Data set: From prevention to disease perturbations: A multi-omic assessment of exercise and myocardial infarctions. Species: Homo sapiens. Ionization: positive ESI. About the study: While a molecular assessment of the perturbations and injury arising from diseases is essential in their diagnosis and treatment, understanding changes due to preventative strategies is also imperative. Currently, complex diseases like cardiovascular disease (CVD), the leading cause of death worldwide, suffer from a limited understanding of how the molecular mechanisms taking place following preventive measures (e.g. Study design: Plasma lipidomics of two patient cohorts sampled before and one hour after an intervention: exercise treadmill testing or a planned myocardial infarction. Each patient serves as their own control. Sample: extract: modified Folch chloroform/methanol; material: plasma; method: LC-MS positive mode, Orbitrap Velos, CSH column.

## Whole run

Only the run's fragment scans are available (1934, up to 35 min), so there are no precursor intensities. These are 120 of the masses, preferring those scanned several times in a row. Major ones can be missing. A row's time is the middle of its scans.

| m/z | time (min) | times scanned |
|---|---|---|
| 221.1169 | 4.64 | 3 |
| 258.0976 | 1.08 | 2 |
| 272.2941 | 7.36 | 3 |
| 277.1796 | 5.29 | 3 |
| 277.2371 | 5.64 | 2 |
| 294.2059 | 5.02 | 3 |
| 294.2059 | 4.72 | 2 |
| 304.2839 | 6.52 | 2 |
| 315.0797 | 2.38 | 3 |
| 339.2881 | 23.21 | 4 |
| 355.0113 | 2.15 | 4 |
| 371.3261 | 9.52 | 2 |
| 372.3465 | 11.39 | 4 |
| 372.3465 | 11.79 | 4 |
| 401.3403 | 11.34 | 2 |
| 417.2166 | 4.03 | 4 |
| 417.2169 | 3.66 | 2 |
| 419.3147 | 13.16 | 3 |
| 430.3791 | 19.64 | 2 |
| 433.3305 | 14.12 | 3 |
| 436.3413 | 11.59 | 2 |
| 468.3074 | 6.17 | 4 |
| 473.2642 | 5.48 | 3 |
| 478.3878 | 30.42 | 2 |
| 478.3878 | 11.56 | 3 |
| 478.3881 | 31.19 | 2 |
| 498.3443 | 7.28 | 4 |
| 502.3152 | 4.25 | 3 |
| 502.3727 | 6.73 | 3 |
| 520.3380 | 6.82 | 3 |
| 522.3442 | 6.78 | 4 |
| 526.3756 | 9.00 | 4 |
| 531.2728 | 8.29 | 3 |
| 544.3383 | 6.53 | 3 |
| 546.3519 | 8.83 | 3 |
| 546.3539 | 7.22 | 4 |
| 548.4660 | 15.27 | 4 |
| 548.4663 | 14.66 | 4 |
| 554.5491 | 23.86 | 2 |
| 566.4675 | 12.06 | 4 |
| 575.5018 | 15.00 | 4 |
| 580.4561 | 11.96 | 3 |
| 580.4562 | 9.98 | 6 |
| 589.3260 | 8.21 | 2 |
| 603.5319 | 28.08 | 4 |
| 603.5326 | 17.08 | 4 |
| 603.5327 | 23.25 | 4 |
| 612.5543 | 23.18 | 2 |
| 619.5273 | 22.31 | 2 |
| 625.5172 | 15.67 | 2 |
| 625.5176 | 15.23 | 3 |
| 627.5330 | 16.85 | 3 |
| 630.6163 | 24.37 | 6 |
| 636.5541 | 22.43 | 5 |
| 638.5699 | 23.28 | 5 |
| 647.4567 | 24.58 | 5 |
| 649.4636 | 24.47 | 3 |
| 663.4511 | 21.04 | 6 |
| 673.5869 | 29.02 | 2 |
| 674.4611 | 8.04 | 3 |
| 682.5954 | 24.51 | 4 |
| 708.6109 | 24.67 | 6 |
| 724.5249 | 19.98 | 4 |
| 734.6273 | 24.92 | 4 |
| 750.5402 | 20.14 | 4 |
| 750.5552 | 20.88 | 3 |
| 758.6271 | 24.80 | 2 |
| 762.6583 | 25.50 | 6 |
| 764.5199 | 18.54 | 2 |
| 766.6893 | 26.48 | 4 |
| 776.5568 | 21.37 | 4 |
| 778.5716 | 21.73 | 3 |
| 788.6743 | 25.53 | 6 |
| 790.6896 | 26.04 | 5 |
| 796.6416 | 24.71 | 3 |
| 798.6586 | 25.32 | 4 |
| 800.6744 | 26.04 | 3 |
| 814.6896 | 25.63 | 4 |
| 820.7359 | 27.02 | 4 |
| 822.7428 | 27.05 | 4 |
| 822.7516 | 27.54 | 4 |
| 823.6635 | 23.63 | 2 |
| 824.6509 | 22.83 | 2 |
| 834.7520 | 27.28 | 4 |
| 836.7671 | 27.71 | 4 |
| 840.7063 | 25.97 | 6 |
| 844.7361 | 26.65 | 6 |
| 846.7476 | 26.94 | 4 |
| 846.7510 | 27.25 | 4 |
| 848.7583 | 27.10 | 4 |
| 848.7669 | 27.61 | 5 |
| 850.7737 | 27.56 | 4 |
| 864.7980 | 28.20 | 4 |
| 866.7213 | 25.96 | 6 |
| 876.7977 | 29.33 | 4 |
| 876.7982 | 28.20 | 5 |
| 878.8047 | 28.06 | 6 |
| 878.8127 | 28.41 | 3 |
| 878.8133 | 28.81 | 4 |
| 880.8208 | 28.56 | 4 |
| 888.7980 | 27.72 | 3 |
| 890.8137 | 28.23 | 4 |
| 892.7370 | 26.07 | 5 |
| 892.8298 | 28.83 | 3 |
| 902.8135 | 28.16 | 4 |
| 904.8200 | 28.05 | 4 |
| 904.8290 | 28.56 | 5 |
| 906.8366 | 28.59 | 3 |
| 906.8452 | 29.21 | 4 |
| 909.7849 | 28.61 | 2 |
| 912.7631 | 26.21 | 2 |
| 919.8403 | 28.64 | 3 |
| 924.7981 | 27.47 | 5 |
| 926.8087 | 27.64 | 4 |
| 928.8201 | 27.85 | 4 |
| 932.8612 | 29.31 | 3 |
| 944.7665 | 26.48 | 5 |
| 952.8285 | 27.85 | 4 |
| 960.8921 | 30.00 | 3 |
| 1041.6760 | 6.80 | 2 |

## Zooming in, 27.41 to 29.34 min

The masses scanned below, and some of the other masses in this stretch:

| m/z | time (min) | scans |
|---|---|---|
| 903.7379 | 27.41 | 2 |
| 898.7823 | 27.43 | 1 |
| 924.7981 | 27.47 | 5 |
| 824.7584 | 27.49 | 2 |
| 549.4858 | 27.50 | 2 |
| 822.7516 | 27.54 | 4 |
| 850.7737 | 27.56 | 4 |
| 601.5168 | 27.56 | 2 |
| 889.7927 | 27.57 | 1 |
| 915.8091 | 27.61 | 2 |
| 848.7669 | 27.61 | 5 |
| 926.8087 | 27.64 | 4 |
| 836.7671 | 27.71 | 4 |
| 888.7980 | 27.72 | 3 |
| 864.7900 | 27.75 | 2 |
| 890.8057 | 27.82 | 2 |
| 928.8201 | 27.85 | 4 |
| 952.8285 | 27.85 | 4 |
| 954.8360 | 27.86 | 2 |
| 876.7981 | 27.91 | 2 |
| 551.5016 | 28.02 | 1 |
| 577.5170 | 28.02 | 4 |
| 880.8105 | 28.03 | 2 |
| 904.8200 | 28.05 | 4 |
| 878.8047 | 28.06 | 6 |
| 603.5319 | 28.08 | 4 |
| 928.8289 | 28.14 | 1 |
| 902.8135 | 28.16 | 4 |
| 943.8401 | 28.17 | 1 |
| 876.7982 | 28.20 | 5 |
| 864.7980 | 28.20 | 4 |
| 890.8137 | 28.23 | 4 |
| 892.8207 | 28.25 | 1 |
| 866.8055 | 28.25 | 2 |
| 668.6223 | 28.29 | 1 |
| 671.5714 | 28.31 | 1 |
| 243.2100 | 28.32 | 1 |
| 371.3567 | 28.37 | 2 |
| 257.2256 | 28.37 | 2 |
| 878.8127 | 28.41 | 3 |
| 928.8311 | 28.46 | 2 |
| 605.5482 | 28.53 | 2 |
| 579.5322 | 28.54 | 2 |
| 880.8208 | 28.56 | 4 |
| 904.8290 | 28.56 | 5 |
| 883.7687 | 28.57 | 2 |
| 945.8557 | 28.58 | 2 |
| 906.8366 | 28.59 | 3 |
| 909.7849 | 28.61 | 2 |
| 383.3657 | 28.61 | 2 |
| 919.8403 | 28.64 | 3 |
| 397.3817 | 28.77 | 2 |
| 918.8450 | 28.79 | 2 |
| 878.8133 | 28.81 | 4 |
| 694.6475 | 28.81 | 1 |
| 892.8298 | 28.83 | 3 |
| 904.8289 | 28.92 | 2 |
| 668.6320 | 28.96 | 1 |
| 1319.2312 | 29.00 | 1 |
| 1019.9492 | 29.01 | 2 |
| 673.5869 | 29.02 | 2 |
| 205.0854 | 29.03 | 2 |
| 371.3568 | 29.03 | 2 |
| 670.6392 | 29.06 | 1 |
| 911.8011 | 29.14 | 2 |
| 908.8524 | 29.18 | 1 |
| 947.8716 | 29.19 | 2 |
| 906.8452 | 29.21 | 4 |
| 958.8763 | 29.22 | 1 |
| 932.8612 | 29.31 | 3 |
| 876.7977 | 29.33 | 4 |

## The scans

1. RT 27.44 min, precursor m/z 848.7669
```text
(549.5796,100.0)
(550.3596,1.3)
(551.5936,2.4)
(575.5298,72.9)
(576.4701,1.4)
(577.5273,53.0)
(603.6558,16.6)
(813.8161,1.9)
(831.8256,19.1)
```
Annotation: Ion formula probably C53H102NO6+.

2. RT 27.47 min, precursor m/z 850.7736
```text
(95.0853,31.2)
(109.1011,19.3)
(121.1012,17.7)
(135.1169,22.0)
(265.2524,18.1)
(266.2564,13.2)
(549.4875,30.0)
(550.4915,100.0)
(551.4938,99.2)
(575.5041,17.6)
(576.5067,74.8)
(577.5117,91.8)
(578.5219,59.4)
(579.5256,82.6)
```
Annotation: The ion is C53H102NO6+. What was isolated is the M+2 isotope of that ion.

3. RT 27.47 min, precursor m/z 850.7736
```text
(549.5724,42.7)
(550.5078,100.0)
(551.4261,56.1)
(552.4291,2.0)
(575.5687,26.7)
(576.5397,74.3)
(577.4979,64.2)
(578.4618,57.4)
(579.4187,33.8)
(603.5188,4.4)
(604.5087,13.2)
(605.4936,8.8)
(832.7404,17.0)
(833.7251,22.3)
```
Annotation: Ion formula probably C53H102NO6+. What was isolated is the M+2 isotope of that ion.

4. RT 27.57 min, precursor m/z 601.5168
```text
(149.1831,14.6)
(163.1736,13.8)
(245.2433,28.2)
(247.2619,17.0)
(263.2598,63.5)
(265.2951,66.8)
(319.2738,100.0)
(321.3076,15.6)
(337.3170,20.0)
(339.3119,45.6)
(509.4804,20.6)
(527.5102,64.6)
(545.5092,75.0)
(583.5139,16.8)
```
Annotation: Ion formula probably C39H69O4+. This scan alone may not settle the call. Much of the strong signal is not assigned to this ion.

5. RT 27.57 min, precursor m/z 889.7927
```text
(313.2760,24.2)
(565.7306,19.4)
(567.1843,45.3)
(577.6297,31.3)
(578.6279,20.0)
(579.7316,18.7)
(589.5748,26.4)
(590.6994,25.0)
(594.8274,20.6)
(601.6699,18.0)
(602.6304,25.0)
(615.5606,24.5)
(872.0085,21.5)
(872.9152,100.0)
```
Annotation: Ion formula probably C55H105N2O6+. This ion alone may not settle the call.

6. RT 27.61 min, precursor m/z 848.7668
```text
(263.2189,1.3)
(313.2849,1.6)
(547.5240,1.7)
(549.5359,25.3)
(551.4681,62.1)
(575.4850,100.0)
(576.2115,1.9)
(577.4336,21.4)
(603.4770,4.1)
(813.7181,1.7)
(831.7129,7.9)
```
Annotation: Ion formula probably C53H102NO6+.

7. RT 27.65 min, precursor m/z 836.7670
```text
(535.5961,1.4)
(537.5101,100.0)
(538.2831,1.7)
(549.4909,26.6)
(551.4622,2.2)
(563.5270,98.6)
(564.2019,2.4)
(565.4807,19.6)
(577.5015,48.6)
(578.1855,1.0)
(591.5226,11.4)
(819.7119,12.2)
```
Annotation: Ion formula probably C52H102NO6+. Confidence 0.85.
Peaks: 565.4807: C35H65O5+; 591.5226: C37H69NO4+•

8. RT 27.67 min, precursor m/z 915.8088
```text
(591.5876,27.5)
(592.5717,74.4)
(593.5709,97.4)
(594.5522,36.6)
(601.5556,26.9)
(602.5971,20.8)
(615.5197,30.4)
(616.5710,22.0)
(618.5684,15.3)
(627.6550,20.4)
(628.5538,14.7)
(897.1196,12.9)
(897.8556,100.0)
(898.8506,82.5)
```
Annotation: Ion formula probably C57H107N2O6+. This ion alone may not settle the call.

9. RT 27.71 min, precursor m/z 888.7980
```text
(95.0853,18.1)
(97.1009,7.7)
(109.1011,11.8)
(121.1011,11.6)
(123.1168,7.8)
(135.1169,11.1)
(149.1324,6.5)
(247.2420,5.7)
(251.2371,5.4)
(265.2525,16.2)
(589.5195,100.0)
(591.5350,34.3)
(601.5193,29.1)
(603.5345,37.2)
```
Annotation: Level 3: TG 53:3 | C56H102O6 | [M+NH4]+.
Peaks: 95.0853: C7H11+; 97.1009: C7H13+; 109.1011: C8H13+; 121.1011: C9H13+; 123.1168: C9H15+; 135.1169: C10H15+; 149.1324: C11H17+; 247.2420: C18H31+; 251.2371: C17H31O+; 265.2525: C18H33O+; 589.5195: C38H69O4+; 591.5350: C38H71O4+; 601.5193: C39H69O4+; 603.5345: C39H71O4+

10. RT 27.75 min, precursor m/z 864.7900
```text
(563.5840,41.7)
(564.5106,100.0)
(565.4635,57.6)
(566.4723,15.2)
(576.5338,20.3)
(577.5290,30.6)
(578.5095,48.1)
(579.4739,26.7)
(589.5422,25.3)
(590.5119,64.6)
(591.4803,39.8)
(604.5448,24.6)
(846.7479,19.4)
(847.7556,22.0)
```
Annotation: Ion formula probably C54H104NO6+. What was isolated is the M+2 isotope of that ion.

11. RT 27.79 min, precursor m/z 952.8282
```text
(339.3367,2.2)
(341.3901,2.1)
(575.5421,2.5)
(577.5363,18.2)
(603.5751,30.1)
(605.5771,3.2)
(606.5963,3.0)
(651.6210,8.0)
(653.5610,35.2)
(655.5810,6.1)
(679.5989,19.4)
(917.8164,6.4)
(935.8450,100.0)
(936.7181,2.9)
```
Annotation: Ion formula probably C61H110NO6+. Confidence 0.85.
Peaks: 577.5363: C41H69O+; 603.5751: C43H73N+•; 679.5989: C46H79O3+

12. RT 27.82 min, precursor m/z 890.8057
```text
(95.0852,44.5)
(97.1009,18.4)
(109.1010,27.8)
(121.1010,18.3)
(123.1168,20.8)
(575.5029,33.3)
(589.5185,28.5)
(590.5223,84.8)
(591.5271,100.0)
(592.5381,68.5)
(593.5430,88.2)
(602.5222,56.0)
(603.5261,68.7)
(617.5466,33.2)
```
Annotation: Ion formula probably C56H106NO6+. What was isolated is the M+2 isotope of that ion.

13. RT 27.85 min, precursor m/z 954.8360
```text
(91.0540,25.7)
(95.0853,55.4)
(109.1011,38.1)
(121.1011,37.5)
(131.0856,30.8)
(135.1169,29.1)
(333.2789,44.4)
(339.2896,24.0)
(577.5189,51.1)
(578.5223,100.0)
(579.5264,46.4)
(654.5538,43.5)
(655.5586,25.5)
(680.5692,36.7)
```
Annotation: The ion is C61H110NO6+. What was isolated is the M+2 isotope of that ion. Confidence 0.98.

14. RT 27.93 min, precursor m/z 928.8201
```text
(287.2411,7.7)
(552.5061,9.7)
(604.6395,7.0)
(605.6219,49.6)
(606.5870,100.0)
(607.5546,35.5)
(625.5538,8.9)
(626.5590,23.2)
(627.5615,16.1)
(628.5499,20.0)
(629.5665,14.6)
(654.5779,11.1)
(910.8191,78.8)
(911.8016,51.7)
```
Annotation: Ion formula probably C59H108NO6+. What was isolated is the M+2 isotope of that ion.

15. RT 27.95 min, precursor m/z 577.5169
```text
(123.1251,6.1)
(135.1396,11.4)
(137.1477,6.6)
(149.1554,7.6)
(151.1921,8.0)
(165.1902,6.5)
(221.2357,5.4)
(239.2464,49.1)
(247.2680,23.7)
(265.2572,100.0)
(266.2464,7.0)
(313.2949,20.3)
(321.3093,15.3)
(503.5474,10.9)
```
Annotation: Ion formula probably C37H69O4+. This scan alone may not settle the call. Much of the strong signal is not assigned to this ion.

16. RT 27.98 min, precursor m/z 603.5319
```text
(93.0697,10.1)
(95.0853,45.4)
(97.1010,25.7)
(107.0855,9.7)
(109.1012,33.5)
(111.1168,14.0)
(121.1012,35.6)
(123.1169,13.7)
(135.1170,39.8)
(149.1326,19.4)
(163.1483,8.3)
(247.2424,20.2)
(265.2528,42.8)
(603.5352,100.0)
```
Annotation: The ion is C39H71O4+. Confidence 1.00.
Peaks: 93.0697: C7H9+; 95.0853: C7H11+; 97.1010: C7H13+; 107.0855: C8H11+; 109.1012: C8H13+; 111.1168: C8H15+; 121.1012: C9H13+; 123.1169: C9H15+; 135.1170: C10H15+; 149.1326: C11H17+; 163.1483: C12H19+; 247.2424: C18H31+; 265.2528: C18H33O+; 603.5352: C39H71O4+ precursor

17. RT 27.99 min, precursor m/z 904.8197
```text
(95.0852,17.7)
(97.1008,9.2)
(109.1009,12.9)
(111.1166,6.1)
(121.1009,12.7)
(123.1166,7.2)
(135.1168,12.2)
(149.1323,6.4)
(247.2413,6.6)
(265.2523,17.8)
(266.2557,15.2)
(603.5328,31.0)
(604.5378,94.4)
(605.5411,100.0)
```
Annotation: Ion formula probably C57H108NO6+. What was isolated is the M+2 isotope of that ion.

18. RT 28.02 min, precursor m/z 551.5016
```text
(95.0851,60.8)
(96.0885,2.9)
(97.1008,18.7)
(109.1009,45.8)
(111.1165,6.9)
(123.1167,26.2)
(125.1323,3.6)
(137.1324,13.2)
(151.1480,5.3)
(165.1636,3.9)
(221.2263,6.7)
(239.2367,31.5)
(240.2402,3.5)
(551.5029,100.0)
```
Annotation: The ion is C35H67O4+. Confidence 1.00. Class: Glycerolipids.
Peaks: 95.0851: C7H11+; 97.1008: C7H13+; 109.1009: C8H13+; 111.1165: C8H15+; 123.1167: C9H15+; 125.1323: C9H17+; 137.1324: C10H17+; 151.1480: C11H19+; 165.1636: C12H21+; 221.2263: C16H29+; 239.2367: C16H31O+; 551.5029: C35H67O4+ precursor

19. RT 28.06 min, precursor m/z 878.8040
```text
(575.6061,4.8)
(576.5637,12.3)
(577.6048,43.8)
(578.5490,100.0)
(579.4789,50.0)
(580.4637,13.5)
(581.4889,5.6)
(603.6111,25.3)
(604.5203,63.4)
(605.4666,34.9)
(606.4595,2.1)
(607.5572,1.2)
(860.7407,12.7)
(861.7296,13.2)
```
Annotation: Ion formula probably C55H106NO6+. What was isolated is the M+2 isotope of that ion.

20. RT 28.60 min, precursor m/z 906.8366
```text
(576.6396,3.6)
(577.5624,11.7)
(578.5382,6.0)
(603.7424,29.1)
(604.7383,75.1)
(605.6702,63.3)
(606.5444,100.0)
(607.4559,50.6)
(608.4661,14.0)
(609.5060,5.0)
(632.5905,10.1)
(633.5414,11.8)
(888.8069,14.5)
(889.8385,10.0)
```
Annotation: Ion formula probably C57H110NO6+. What was isolated is the M+2 isotope of that ion.

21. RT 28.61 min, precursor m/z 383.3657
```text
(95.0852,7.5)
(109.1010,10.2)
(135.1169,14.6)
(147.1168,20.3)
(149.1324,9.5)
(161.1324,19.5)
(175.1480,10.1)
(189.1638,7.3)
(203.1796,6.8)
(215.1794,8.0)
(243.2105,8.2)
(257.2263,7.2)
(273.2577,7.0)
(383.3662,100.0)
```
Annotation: The ion is C28H47+. Confidence 1.00.
Peaks: 95.0852: C7H11+; 109.1010: C8H13+; 135.1169: C10H15+; 147.1168: C11H15+; 149.1324: C11H17+; 161.1324: C12H17+; 175.1480: C13H19+; 189.1638: C14H21+ (loss of C14H26); 203.1796: C15H23+ (loss of C13H24); 215.1794: C16H23+ (loss of C12H24); 243.2105: C18H27+ (loss of C10H20); 257.2263: C19H29+ (loss of C9H18); 273.2577: C20H33+ (loss of C8H14); 383.3662: C28H47+ precursor

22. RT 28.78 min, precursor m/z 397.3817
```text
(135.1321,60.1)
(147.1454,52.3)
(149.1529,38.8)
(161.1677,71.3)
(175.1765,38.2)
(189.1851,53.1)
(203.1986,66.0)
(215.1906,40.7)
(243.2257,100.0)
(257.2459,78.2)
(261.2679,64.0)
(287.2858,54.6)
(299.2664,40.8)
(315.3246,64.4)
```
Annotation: Ion formula probably C29H49+. This scan alone may not settle the call. Much of the strong signal is not assigned to this ion.

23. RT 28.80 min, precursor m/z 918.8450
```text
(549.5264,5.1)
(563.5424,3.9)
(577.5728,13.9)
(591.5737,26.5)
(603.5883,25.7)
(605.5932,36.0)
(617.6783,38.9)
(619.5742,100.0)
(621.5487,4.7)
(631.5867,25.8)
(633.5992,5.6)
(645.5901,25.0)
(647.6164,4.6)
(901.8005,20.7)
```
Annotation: The ion is C58H112NO6+.

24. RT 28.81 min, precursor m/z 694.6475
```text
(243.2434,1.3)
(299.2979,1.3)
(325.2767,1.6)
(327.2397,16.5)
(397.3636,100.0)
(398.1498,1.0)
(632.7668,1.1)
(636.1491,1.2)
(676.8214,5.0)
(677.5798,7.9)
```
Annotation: Ion formula probably C47H84NO2+. Much of the strong signal is not assigned to this ion.

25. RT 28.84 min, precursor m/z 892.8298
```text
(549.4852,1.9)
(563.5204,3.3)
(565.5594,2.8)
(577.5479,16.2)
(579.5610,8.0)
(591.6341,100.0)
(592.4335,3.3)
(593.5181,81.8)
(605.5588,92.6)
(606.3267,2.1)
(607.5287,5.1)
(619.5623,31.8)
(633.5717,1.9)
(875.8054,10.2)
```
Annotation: The ion is C56H110NO6+.

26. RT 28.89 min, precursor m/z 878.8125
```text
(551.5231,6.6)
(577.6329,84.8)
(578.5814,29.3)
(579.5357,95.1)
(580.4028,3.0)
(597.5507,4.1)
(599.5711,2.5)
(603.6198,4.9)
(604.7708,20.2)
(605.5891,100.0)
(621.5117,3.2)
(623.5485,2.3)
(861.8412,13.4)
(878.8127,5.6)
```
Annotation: The ion is C55H108NO6+. This scan alone may not settle the call.

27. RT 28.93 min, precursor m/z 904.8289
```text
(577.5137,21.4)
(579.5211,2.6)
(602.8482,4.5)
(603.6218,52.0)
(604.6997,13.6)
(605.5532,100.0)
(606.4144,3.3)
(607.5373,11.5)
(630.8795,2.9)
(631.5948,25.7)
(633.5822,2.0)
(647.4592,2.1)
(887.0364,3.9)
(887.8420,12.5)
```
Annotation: The ion is C57H110NO6+.

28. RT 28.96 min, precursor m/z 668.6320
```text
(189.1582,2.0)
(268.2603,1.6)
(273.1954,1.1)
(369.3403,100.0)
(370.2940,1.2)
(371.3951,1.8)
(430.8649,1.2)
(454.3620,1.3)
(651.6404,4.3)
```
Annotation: Ion formula probably C45H82NO2+. Confidence 0.86.
Peaks: 369.3403: C26H43N+•

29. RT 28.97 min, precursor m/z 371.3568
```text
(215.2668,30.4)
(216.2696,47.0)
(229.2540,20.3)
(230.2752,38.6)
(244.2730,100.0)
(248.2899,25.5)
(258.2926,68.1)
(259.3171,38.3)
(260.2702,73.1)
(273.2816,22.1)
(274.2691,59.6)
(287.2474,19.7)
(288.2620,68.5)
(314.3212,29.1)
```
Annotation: Ion formula probably C27H45+. What was isolated is the M+2 isotope of that ion.

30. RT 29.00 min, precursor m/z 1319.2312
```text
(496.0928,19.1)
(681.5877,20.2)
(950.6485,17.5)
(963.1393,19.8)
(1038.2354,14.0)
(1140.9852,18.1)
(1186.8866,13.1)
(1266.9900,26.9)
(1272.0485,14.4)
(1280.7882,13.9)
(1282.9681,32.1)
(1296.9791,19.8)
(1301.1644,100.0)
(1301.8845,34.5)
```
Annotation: Ion formula probably C90H160NO4+. This ion alone may not settle the call.

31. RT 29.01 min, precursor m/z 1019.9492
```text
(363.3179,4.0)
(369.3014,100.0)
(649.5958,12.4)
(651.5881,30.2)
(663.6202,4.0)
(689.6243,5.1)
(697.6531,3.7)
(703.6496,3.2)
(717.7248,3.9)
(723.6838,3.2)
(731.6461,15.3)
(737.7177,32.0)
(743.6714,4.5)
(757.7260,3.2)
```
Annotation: Ion formula probably C72H123O2+. This scan alone may not settle the call. Much of the strong signal is not assigned to this ion.

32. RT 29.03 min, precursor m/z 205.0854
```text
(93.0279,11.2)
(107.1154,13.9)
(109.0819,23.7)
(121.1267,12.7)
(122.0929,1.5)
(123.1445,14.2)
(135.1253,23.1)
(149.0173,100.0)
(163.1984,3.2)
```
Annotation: The ion is C12H13O3+. This scan alone may not settle the call. Much of the strong signal is not assigned to this ion.

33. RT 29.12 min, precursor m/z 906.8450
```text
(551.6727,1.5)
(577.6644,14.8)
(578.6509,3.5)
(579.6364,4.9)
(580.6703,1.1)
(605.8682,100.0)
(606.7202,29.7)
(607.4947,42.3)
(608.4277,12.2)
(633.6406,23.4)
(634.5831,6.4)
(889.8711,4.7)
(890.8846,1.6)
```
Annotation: Ion formula probably C57H112NO6+. Much of the strong signal is not assigned to this ion.

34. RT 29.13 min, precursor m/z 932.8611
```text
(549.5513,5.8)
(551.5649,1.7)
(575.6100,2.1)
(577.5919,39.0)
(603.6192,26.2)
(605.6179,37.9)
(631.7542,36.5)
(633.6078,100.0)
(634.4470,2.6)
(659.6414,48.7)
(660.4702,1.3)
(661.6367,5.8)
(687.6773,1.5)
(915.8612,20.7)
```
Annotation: The ion is C59H114NO6+.

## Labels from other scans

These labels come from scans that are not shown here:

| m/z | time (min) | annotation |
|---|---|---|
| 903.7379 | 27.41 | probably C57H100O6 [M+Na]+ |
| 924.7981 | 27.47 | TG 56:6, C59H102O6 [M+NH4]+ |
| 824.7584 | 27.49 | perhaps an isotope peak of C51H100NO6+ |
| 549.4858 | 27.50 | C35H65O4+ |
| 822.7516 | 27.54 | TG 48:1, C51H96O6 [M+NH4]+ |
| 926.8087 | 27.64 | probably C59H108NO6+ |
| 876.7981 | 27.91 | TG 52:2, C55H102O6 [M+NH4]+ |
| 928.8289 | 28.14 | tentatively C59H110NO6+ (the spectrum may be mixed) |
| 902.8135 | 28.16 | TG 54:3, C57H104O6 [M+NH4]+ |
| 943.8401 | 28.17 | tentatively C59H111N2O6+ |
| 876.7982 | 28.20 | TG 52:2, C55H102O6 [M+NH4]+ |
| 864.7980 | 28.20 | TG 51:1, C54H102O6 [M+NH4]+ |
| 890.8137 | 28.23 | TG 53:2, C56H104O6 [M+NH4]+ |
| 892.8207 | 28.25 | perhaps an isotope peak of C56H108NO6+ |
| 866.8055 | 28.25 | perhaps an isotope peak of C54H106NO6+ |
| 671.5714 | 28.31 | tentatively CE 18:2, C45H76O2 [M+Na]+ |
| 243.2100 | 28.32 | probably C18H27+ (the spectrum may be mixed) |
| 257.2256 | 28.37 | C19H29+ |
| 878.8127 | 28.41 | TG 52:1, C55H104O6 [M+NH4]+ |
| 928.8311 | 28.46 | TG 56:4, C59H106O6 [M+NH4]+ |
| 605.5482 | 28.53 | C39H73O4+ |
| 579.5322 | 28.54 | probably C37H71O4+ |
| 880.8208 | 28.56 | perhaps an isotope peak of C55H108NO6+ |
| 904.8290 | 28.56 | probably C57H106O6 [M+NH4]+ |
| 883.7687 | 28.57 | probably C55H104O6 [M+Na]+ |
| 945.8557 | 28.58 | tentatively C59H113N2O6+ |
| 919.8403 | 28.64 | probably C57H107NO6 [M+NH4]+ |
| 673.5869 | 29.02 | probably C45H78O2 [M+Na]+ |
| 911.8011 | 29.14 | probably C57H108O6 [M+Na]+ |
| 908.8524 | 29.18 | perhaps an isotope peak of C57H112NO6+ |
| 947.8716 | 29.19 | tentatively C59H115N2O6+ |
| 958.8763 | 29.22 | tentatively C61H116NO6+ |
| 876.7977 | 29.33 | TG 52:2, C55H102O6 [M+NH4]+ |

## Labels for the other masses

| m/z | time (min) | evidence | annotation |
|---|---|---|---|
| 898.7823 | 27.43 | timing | probably [M+NH4]+ of the molecule that gives 903.7379 (C57H100O6) |
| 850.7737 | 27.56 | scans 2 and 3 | perhaps an isotope peak of C53H102NO6+ |
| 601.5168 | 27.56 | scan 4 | tentatively C39H69O4+ (the spectrum may be mixed) |
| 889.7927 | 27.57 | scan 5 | tentatively C55H105N2O6+ |
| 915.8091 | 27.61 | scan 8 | tentatively C57H107N2O6+ |
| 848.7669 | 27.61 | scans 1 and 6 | tentatively C53H102NO6+ |
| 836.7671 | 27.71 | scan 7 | tentatively C52H102NO6+ |
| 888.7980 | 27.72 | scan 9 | TG 53:3, C56H102O6 [M+NH4]+ |
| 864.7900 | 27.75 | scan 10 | perhaps an isotope peak of C54H104NO6+ |
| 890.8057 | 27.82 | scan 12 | perhaps an isotope peak of C56H106NO6+ |
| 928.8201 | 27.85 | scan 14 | perhaps an isotope peak of C59H108NO6+ |
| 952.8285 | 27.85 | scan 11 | tentatively C61H110NO6+ |
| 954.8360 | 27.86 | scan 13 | perhaps an isotope peak of C61H110NO6+ |
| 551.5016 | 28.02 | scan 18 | C35H67O4+ |
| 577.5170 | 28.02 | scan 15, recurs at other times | tentatively C37H69O4+ (the spectrum may be mixed) (perhaps background, or a peak's tail) |
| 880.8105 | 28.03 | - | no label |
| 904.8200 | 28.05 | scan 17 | perhaps an isotope peak of C57H108NO6+ |
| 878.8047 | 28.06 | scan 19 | perhaps an isotope peak of C55H106NO6+ |
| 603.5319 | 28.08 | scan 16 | C39H71O4+ |
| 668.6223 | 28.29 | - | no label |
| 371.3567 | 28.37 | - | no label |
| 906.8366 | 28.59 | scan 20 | perhaps an isotope peak of C57H110NO6+ |
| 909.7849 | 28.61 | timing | probably [M+Na]+ of the molecule that gives 904.8290 (C57H106O6) |
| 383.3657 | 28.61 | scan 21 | C28H47+ |
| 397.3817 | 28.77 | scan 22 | tentatively C29H49+ (the spectrum may be mixed) |
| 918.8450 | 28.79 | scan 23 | probably C58H112NO6+ |
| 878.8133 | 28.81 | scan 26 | probably C55H108NO6+ |
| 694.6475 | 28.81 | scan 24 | tentatively C47H84NO2+ (the spectrum may be mixed) |
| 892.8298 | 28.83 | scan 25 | probably C56H110NO6+ |
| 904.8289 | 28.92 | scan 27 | probably C57H110NO6+ |
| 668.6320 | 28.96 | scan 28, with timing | probably [M+NH4]+ of the molecule that gives 673.5869 (C45H78O2) |
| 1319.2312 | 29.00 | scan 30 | tentatively C90H160NO4+ |
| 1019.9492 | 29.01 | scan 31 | tentatively C72H123O2+ (the spectrum may be mixed) |
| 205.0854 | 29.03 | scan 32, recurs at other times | probably C12H13O3+ (the spectrum may be mixed) (perhaps background, or a peak's tail) |
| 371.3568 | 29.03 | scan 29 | perhaps an isotope peak of C27H45+ |
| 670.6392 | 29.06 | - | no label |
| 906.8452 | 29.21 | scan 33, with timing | probably [M+NH4]+ of the molecule that gives 911.8011 (C57H108O6) |
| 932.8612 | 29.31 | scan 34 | probably C59H114NO6+ |

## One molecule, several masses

- At 27.41 min, 2 masses probably come from one molecule, C57H100O6: 903.7379 [M+Na]+ and 898.7823 [M+NH4]+.
- At 28.56 min, 2 masses probably come from one molecule, C57H106O6: 904.8290 [M+NH4]+ and 909.7849 [M+Na]+.
- At 29.02 min, 2 masses probably come from one molecule, C45H78O2: 673.5869 [M+Na]+ and 668.6320 [M+NH4]+.
- At 29.14 min, 2 masses probably come from one molecule, C57H108O6: 911.8011 [M+Na]+ and 906.8452 [M+NH4]+.